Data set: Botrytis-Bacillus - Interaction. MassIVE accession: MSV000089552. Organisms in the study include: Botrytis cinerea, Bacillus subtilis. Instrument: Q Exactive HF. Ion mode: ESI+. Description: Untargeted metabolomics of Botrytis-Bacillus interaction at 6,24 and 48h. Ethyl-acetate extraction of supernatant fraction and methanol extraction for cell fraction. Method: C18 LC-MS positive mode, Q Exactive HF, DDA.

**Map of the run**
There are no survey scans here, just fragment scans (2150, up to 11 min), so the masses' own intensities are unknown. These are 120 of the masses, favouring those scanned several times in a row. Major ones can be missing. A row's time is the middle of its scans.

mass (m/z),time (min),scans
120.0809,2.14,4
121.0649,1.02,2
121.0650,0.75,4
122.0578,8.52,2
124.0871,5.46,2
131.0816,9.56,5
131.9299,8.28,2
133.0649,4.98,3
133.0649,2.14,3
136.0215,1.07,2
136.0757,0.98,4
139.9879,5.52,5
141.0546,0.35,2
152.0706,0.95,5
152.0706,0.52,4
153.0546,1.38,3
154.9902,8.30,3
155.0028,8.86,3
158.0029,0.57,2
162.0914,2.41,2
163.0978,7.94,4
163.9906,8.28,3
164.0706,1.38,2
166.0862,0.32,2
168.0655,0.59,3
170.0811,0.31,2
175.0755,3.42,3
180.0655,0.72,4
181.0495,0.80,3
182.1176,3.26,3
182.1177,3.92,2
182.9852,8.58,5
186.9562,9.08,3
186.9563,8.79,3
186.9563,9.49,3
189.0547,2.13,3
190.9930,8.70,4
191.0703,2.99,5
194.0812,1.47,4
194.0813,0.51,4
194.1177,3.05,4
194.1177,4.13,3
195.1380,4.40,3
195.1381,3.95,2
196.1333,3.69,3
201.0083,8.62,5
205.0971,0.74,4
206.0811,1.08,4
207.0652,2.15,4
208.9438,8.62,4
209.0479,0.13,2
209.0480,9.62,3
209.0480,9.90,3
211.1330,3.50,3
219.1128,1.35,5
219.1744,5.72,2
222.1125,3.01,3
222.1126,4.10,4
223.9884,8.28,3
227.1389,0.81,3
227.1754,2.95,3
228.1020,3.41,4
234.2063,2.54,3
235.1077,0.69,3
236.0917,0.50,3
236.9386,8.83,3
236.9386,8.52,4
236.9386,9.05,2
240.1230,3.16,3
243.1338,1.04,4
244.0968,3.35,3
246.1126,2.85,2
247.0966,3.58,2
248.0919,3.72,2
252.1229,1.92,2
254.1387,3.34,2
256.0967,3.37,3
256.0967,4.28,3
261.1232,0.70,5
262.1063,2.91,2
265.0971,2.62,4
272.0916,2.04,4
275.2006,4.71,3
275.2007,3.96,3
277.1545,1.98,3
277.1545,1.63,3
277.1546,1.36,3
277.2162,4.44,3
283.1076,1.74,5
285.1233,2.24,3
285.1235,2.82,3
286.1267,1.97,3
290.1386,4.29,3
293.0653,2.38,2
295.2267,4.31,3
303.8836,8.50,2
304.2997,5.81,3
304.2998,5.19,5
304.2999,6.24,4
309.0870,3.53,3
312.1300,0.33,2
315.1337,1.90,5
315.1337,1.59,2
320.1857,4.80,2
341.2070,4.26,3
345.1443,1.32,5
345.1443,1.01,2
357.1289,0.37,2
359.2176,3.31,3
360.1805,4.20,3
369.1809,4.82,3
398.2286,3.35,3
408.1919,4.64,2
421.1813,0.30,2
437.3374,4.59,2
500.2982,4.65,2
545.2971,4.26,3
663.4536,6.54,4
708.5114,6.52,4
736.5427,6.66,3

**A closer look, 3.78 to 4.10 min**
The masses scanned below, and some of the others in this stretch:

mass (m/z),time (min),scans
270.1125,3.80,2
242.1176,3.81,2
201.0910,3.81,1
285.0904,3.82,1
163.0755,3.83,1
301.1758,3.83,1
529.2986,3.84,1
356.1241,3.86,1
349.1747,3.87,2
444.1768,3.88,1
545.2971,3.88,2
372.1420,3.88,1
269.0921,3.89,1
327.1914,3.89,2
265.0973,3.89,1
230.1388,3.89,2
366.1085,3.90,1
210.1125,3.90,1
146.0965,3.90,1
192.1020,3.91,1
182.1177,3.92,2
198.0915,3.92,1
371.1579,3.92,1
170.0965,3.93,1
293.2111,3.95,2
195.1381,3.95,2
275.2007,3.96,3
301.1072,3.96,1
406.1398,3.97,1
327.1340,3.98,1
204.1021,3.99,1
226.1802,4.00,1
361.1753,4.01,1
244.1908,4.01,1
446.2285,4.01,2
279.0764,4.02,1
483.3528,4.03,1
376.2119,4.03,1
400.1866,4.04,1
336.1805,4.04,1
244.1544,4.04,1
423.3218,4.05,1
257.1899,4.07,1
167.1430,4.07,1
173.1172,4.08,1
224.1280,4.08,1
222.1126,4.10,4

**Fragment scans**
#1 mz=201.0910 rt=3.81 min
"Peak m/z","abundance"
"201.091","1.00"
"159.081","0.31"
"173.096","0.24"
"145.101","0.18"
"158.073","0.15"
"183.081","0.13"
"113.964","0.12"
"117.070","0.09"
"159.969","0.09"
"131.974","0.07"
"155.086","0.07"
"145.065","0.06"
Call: Composition C13H13O2+; not identified further. Estimated probability 1.00.
Fragment ions: 117.070: C9H9+ loss of C4H4O2; 145.065: C10H9O+ loss of C3H4O; 145.101: C11H13+ loss of C2O2; 155.086: C12H11+ loss of CH2O2; 158.073: C11H10O+•; 159.081: C11H11O+ loss of C2H2O; 173.096: C12H13O+ loss of CO; 183.081: C13H11O+ loss of H2O; 201.091: C13H13O2+ (precursor)

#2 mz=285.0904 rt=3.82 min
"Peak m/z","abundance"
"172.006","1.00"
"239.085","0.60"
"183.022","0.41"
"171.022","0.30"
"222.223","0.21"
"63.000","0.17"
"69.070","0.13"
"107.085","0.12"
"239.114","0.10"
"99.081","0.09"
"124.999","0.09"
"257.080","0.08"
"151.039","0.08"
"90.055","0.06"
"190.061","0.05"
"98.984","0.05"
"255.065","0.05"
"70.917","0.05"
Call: Likely formula C12H16N2O4S ([M+H]+, ion C12H17N2O4S+). Estimated probability 0.91. Likely class: Carboxylic acids and derivatives.
Fragment ions: 69.070: C5H9+; 90.055: C3H8NO2+ loss of C9H9NO2S; 99.081: C6H11O+ loss of C6H6N2O3S; 107.085: C8H11+ loss of C4H6N2O4S; 124.999: C4HN2O3+ loss of C8H16OS; 151.039: C8H7O3+ loss of C4H10N2OS; 171.022: C6H7N2O2S+ loss of C6H10O2; 172.006: C6H6NO3S+ loss of C6H11NO; 183.022: C7H7N2O2S+ loss of C5H10O2; 239.085: C11H15N2O2S+ loss of CH2O2

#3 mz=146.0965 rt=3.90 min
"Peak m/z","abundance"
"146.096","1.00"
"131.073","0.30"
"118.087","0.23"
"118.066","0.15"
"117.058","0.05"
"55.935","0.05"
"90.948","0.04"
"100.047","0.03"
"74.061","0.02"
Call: Composition C10H12N+; not identified further. Possibly formed in the source. Estimated probability 1.00.
Fragment ions: 117.058: C8H7N+•; 118.066: C8H8N+ loss of C2H4; 131.073: C9H9N+•; 146.096: C10H12N+ (precursor)

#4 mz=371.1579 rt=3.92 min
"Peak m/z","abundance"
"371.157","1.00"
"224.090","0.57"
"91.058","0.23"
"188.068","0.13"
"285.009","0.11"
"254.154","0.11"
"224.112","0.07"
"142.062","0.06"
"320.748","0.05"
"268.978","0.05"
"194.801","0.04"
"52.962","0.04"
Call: Likely formula C18H24N2O5 ([M+Na]+, ion C18H24N2NaO5+). Estimated probability 0.93. Likely class: Carboxylic acids and derivatives.
Fragment ions: 142.062: C8H9NNa+; 188.068: C9H11NNaO2+ loss of C9H13NO3; 224.090: C9H15NNaO4+ loss of C9H9NO; 254.154: C17H20NO+ loss of CH4NNaO4; 371.157: C18H24N2NaO5+ (precursor)

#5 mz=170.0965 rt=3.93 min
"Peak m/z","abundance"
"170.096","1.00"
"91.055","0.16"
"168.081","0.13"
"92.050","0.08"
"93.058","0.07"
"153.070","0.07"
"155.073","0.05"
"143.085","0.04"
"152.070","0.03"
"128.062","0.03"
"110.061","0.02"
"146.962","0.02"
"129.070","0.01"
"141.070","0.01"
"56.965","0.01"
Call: Composition C12H12N+; not identified further. Possibly formed in the source. Estimated probability 1.00.
Fragment ions: 91.055: C7H7+ loss of C5H5N; 92.050: C6H6N+ loss of C6H6; 93.058: C6H7N+•; 128.062: C10H8+•; 129.070: C10H9+ loss of C2H3N; 141.070: C11H9+ loss of CH3N; 143.085: C11H11+ loss of HCN; 153.070: C12H9+ loss of NH3; 155.073: C11H9N+•; 170.096: C12H12N+ (precursor)

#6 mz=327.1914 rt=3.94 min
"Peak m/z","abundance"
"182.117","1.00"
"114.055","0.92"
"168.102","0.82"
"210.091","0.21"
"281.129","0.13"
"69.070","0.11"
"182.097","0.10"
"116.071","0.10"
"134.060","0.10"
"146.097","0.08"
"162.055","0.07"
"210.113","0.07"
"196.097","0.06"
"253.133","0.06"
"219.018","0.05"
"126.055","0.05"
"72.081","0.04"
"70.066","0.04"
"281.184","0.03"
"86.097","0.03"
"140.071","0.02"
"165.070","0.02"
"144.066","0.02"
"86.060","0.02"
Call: Tentative composition C16H27N2O5+. Estimated probability 0.61.
Fragment ions: 69.070: C5H9+; 72.081: C4H10N+; 114.055: C5H8NO2+; 116.071: C5H10NO2+; 126.055: C6H8NO2+; 134.060: C8H8NO+ loss of C8H19NO4; 146.097: C10H12N+ loss of C6H15NO5; 162.055: C9H8NO2+; 168.102: C9H14NO2+ loss of C7H13NO3; 182.097: C13H12N+; 182.117: C10H16NO2+ loss of C6H11NO3; 196.097: C10H14NO3+ loss of C6H13NO2; 210.091: C14H12NO+; 210.113: C11H16NO3+ loss of C5H11NO2

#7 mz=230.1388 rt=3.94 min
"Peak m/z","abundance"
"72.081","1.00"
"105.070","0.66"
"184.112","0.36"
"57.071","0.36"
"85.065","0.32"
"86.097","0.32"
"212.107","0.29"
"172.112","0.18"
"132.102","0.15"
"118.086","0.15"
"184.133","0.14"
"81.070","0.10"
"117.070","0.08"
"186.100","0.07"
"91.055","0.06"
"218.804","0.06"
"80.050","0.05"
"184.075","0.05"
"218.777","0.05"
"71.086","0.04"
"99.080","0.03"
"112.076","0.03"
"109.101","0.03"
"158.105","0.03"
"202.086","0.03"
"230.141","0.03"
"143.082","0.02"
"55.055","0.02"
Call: Likely formula C11H19NO4 ([M+H]+, ion C11H20NO4+). Estimated probability 0.97. Likely class: Carboxylic acids and derivatives.
Fragment ions: 57.071: C4H9+ loss of C7H11NO4; 72.081: C4H10N+ loss of C7H10O4; 80.050: C5H6N+ loss of C6H14O4; 81.070: C6H9+ loss of C5H11NO4; 85.065: C5H9O+ loss of C6H11NO3; 86.097: C5H12N+ loss of C6H8O4; 91.055: C7H7+; 105.070: C8H9+; 117.070: C9H9+; 118.086: C5H12NO2+ loss of C6H8O2; 132.102: C6H14NO2+ loss of C5H6O2; 184.133: C10H18NO2+ loss of CH2O2; 230.141: C11H20NO4+ (precursor)

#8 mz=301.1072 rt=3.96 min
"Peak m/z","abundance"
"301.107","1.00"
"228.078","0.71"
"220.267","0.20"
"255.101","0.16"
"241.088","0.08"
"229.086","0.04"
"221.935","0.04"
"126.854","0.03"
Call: Likely formula C17H16O5 ([M+H]+, ion C17H17O5+). Estimated probability 0.84.
Fragment ions: 228.078: C14H12O3+•; 229.086: C14H13O3+ loss of C3H4O2; 301.107: C17H17O5+ (precursor)

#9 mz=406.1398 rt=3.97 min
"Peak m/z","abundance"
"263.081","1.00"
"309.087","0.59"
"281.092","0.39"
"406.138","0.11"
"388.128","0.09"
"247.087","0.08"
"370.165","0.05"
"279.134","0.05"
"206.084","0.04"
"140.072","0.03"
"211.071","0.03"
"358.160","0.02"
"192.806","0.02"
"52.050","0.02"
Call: Likely formula C22H19N3O5 ([M+H]+, ion C22H20N3O5+). Estimated probability 0.95.
Candidates for C22H19N3O5 [M+H]+, with the chance of each: 21% O=C(O)C1CCCN1C(=O)c1cc2c([nH]c3ccccc32)c(-c2ccc(CO)o2)n1 (in silico); 79% none of these
Fragment ions: 247.087: C16H11N2O+ loss of C6H9NO4; 263.081: C16H11N2O2+ loss of C6H9NO3; 281.092: C16H13N2O3+ loss of C6H7NO2; 309.087: C17H13N2O4+ loss of C5H7NO; 406.138: C22H20N3O5+ (precursor)

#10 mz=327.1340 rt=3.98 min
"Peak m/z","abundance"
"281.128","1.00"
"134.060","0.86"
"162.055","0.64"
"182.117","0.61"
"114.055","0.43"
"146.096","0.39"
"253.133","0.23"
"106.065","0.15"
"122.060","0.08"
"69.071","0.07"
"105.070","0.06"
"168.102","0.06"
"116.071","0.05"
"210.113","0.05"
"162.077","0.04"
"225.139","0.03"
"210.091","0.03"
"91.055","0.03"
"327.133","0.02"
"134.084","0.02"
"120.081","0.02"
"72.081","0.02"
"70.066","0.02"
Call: Likely formula C18H18N2O4 ([M+H]+, ion C18H19N2O4+). Estimated probability 0.87. Likely class: Carboxylic acids and derivatives.
Fragment ions: 69.071: C5H9+; 105.070: C8H9+; 106.065: C7H8N+; 114.055: C5H8NO2+; 116.071: C5H10NO2+; 122.060: C7H8NO+; 134.060: C8H8NO+ loss of C10H11NO3; 146.096: C10H12N+ loss of C8H7NO4; 162.055: C9H8NO2+ loss of C9H11NO2; 168.102: C9H14NO2+ loss of C9H5NO2; 253.133: C16H17N2O+ loss of C2H2O3; 281.128: C17H17N2O2+ loss of CH2O2; 327.133: C18H19N2O4+ (precursor)

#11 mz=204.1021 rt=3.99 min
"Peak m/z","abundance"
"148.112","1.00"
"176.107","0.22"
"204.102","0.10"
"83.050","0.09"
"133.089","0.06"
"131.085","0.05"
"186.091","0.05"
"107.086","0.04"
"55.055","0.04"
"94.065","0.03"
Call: Level 3: related to the [M+H]+ ion of 6-Amino-2H-chromen-2-one, Nc1ccc2oc(=O)ccc2c1, with +C3H6 (+42.0470 Da). Likely C12H13NO2, observed as [M+H]+. Treat the relationship as a lead only.
Fragment ions: 131.085: C10H11+ loss of C2H3NO2; 148.112: C10H14N+ loss of C2O2; 176.107: C11H14NO+ loss of CO; 186.091: C12H12NO+ loss of H2O; 204.102: C12H14NO2+ (precursor)

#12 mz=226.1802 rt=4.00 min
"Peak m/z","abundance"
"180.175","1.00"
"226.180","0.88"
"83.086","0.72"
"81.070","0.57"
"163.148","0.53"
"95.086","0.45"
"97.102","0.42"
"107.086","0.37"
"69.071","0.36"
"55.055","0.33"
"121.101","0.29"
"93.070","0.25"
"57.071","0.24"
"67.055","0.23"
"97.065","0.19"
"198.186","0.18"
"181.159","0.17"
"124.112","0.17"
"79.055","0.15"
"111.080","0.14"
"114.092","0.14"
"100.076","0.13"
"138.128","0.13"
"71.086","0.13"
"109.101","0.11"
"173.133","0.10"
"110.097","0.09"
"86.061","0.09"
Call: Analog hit: FA 13:1;O2 | [M+H-H2O]+ | delta -0.9840 | +HN -O. Ion formula C13H24NO2+. Reads as O replaced by NH (such as acid to amide). Treat the relationship as a lead only.
Fragment ions: 55.055: C4H7+ loss of C9H17NO2; 57.071: C4H9+ loss of C9H15NO2; 67.055: C5H7+ loss of C8H17NO2; 69.071: C5H9+ loss of C8H15NO2; 71.086: C5H11+ loss of C8H13NO2; 79.055: C6H7+ loss of C7H17NO2; 81.070: C6H9+ loss of C7H15NO2; 83.086: C6H11+ loss of C7H13NO2; 93.070: C7H9+ loss of C6H15NO2; 95.086: C7H11+ loss of C6H13NO2; 97.065: C6H9O+ loss of C7H15NO; 97.102: C7H13+ loss of C6H11NO2; 100.076: C5H10NO+ loss of C8H14O; 107.086: C8H11+ loss of C5H13NO2; 109.101: C8H13+ loss of C5H11NO2; 110.097: C7H12N+ loss of C6H12O2; 111.080: C7H11O+ loss of C6H13NO; 114.092: C6H12NO+ loss of C7H12O; 121.101: C9H13+ loss of C4H11NO2; 124.112: C8H14N+ loss of C5H10O2; 138.128: C9H16N+ loss of C4H8O2; 163.148: C12H19+ loss of CH5NO2; 180.175: C12H22N+ loss of CH2O2; 181.159: C12H21O+ loss of CH3NO; 226.180: C13H24NO2+ (precursor)

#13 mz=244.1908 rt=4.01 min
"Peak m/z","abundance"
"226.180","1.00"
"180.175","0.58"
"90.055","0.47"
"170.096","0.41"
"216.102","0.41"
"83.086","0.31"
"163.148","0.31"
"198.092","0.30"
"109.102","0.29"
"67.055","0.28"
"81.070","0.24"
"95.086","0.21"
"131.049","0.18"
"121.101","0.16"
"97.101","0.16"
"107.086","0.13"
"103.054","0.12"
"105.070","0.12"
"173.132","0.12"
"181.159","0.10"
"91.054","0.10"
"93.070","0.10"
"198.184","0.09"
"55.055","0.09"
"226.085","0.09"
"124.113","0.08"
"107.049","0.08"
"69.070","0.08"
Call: Likely formula C13H25NO3 ([M+H]+, ion C13H26NO3+). Estimated probability 0.82.
Fragment ions: 55.055: C4H7+ loss of C9H19NO3; 67.055: C5H7+ loss of C8H19NO3; 69.070: C5H9+ loss of C8H17NO3; 81.070: C6H9+ loss of C7H17NO3; 83.086: C6H11+ loss of C7H15NO3; 90.055: C3H8NO2+ loss of C10H18O; 91.054: C7H7+; 93.070: C7H9+; 95.086: C7H11+ loss of C6H15NO3; 97.101: C7H13+ loss of C6H13NO3; 103.054: C8H7+; 105.070: C8H9+; 107.049: C7H7O+; 107.086: C8H11+; 109.102: C8H13+ loss of C5H13NO3; 121.101: C9H13+; 124.113: C8H14N+ loss of C5H12O3; 163.148: C12H19+; 173.132: C13H17+; 180.175: C12H22N+ loss of CH2O2 + H2O; 181.159: C12H21O+ loss of CH5NO2; 226.180: C13H24NO2+ loss of H2O

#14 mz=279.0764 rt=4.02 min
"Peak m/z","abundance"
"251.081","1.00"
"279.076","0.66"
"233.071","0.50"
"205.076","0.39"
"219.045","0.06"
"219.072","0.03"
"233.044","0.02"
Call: Likely formula C16H10N2O3 ([M+H]+, ion C16H11N2O3+). Estimated probability 0.98.
Candidates for C16H10N2O3 [M+H]+, with the chance of each: 24% 1-(furan-3-yl)-9H-pyrido[3,4-b]indole-3-carboxylic acid, O=C(O)c1cc2c([nH]c3ccccc32)c(-c2ccoc2)n1; 23% Dehydroxymethylflazine, O=C(O)c1cc2c([nH]c3ccccc32)c(-c2ccco2)n1; 4% O=C(O)C(=O)c1c[nH]c2c1ccc1c3ccccc3[nH]c12; 3% 11-oxo-5,10-dihydroindolo[3,2-b]quinoline-9-carboxylic acid, O=C(O)c1cccc2c1[nH]c1c(=O)c3ccccc3[nH]c12; 46% none of these
Fragment ions: 205.076: C14H9N2+ loss of C2H2O3; 233.071: C15H9N2O+ loss of CH2O2; 251.081: C15H11N2O2+ loss of CO; 279.076: C16H11N2O3+ (precursor)

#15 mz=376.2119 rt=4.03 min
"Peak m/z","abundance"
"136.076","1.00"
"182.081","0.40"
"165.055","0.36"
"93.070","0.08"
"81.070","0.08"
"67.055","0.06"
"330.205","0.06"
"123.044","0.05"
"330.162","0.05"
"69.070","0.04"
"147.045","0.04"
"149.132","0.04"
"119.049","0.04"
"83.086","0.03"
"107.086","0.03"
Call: Likely formula C21H29NO5 ([M+H]+, ion C21H30NO5+). Estimated probability 0.82. Likely class: Carboxylic acids and derivatives.
Fragment ions: 67.055: C5H7+; 69.070: C5H9+; 81.070: C6H9+; 93.070: C7H9+; 123.044: C7H7O2+; 136.076: C8H10NO+; 165.055: C9H9O3+; 182.081: C9H12NO3+ loss of C12H18O2

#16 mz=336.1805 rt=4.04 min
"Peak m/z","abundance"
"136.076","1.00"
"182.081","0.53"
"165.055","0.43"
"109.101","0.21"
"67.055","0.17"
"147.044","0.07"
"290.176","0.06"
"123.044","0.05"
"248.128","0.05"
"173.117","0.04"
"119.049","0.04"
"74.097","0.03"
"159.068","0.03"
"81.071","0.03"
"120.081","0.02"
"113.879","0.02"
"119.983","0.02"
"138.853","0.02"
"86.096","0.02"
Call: Likely formula C18H25NO5 ([M+H]+, ion C18H26NO5+). Estimated probability 0.99. Likely class: Carboxylic acids and derivatives.
Candidates for C18H25NO5 [M+H]+, with the chance of each: 19% 3-(4-hydroxyphenyl)-2-(3-oxononanoylamino)propanoic acid, CCCCCCC(=O)CC(=O)NC(Cc1ccc(O)cc1)C(=O)O; 9% CC(=O)CCCCCCC(=O)NC(Cc1ccc(O)cc1)C(=O)O (in silico); 72% none of these
Fragment ions: 67.055: C5H7+; 109.101: C8H13+; 123.044: C7H7O2+; 136.076: C8H10NO+; 147.044: C9H7O2+ loss of C9H19NO3; 165.055: C9H9O3+ loss of C9H17NO2; 182.081: C9H12NO3+ loss of C9H14O2; 248.128: C14H18NO3+ loss of C4H8O2; 290.176: C17H24NO3+ loss of CH2O2

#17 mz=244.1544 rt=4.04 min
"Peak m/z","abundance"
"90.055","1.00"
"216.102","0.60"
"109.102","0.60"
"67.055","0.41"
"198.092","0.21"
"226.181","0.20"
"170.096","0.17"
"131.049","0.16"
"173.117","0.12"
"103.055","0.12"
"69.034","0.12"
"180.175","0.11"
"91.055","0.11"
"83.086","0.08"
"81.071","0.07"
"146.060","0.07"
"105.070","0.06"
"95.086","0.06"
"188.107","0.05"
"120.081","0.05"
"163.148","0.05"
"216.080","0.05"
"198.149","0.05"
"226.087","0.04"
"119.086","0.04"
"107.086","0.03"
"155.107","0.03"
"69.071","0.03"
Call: Composition C12H22NO4+; not identified further. Estimated probability 1.00. Likely class: Carboxylic acids and derivatives.
Fragment ions: 67.055: C5H7+ loss of C7H15NO4; 69.034: C4H5O+ loss of C8H17NO3; 81.071: C6H9+ loss of C6H13NO4; 83.086: C6H11+ loss of C6H11NO4; 90.055: C3H8NO2+ loss of C9H14O2; 91.055: C7H7+; 95.086: C7H11+ loss of C5H11NO4; 103.055: C8H7+; 105.070: C8H9+; 109.102: C8H13+ loss of C4H9NO4; 119.086: C9H11+; 120.081: C8H10N+; 131.049: C9H7O+; 146.060: C9H8NO+; 173.117: C9H17O3+ loss of C3H5NO; 198.149: C11H20NO2+ loss of CH2O2

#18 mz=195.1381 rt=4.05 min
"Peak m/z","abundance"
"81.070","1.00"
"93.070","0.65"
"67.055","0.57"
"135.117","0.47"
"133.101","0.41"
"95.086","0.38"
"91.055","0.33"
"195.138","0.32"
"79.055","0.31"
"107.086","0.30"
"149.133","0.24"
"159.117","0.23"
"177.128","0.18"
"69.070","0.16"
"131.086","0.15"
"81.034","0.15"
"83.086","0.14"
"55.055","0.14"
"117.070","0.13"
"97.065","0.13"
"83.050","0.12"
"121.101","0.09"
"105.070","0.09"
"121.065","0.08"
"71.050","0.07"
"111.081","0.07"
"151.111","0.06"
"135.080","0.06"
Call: Composition C12H19O2+; not identified further. Estimated probability 1.00.
Fragment ions: 55.055: C4H7+ loss of C8H12O2; 67.055: C5H7+ loss of C7H12O2; 69.070: C5H9+ loss of C7H10O2; 71.050: C4H7O+ loss of C8H12O; 79.055: C6H7+ loss of C6H12O2; 81.034: C5H5O+ loss of C7H14O; 81.070: C6H9+ loss of C6H10O2; 83.050: C5H7O+ loss of C7H12O; 83.086: C6H11+ loss of C6H8O2; 91.055: C7H7+ loss of C5H12O2; 93.070: C7H9+ loss of C5H10O2; 95.086: C7H11+ loss of C5H8O2; 97.065: C6H9O+ loss of C6H10O; 105.070: C8H9+ loss of C4H10O2; 107.086: C8H11+ loss of C4H8O2; 111.081: C7H11O+ loss of C5H8O; 117.070: C9H9+; 121.065: C8H9O+ loss of C4H10O; 121.101: C9H13+ loss of C3H6O2; 131.086: C10H11+; 133.101: C10H13+ loss of C2H6O2; 135.080: C9H11O+ loss of C3H8O; 135.117: C10H15+ loss of C2H4O2; 149.133: C11H17+ loss of CH2O2; 151.111: C10H15O+ loss of C2H4O; 159.117: C12H15+ loss of 2 H2O; 177.128: C12H17O+ loss of H2O; 195.138: C12H19O2+ (precursor)

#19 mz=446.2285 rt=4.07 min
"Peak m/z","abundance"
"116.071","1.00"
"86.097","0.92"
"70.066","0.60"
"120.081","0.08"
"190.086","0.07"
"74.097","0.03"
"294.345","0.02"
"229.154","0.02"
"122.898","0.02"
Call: Likely formula C23H31N3O6 ([M+H]+, ion C23H32N3O6+). Estimated probability 0.94. Likely class: Carboxylic acids and derivatives.
Fragment ions: 70.066: C4H8N+; 86.097: C5H12N+; 116.071: C5H10NO2+; 120.081: C8H10N+; 190.086: C11H12NO2+

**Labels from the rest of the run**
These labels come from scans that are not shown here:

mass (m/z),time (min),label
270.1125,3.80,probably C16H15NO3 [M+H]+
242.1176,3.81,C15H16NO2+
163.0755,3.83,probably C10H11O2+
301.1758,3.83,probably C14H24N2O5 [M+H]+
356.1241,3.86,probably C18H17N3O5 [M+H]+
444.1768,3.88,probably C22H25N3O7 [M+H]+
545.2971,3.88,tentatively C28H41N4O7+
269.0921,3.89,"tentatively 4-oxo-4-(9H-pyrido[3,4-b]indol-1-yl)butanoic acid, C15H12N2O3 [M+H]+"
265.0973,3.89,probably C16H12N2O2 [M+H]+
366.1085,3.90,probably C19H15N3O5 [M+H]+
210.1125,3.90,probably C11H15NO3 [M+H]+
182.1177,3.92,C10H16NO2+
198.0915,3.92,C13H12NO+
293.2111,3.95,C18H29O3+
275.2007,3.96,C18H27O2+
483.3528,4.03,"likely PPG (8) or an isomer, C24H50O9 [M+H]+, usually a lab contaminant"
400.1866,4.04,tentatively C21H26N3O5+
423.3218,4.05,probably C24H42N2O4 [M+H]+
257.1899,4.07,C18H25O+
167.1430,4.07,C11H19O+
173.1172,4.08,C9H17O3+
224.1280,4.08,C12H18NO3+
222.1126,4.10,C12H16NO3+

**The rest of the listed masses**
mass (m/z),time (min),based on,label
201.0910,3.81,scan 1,C13H13O2+
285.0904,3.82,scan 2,probably C12H16N2O4S [M+H]+
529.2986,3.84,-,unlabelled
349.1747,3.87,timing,probably [M+H]+ of the molecule that gives 371.1579 (C18H24N2O5)
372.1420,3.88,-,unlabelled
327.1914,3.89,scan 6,tentatively C16H27N2O5+
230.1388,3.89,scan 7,probably C11H19NO4 [M+H]+
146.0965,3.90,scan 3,C10H12N+
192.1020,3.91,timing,probably [M+H-H2O]+ of the molecule that gives 210.1125 (C11H15NO3)
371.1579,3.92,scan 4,probably C18H24N2O5 [M+Na]+
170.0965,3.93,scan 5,C12H12N+
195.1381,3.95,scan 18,C12H19O2+
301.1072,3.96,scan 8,probably C17H16O5 [M+H]+
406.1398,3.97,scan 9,probably C22H19N3O5 [M+H]+
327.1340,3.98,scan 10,probably C18H18N2O4 [M+H]+
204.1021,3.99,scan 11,probably C12H13NO2 [M+H]+
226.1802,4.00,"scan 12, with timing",probably [M+H-H2O]+ of the molecule that gives 244.1908 (C13H25NO3)
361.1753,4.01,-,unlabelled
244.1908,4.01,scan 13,probably C13H25NO3 [M+H]+
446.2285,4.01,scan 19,probably C23H31N3O6 [M+H]+
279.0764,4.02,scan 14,probably C16H10N2O3 [M+H]+
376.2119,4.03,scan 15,probably C21H29NO5 [M+H]+
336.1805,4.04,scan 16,probably C18H25NO5 [M+H]+
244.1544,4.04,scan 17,C12H22NO4+

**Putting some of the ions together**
- At 3.90 min, 2 masses probably come from one molecule, C11H15NO3: 210.1125 [M+H]+ and 192.1020 [M+H-H2O]+.
- At 3.92 min, 2 masses probably come from one molecule, C18H24N2O5: 371.1579 [M+Na]+ and 349.1747 [M+H]+.
- At 4.01 min, 2 masses probably come from one molecule, C13H25NO3: 244.1908 [M+H]+ and 226.1802 [M+H-H2O]+.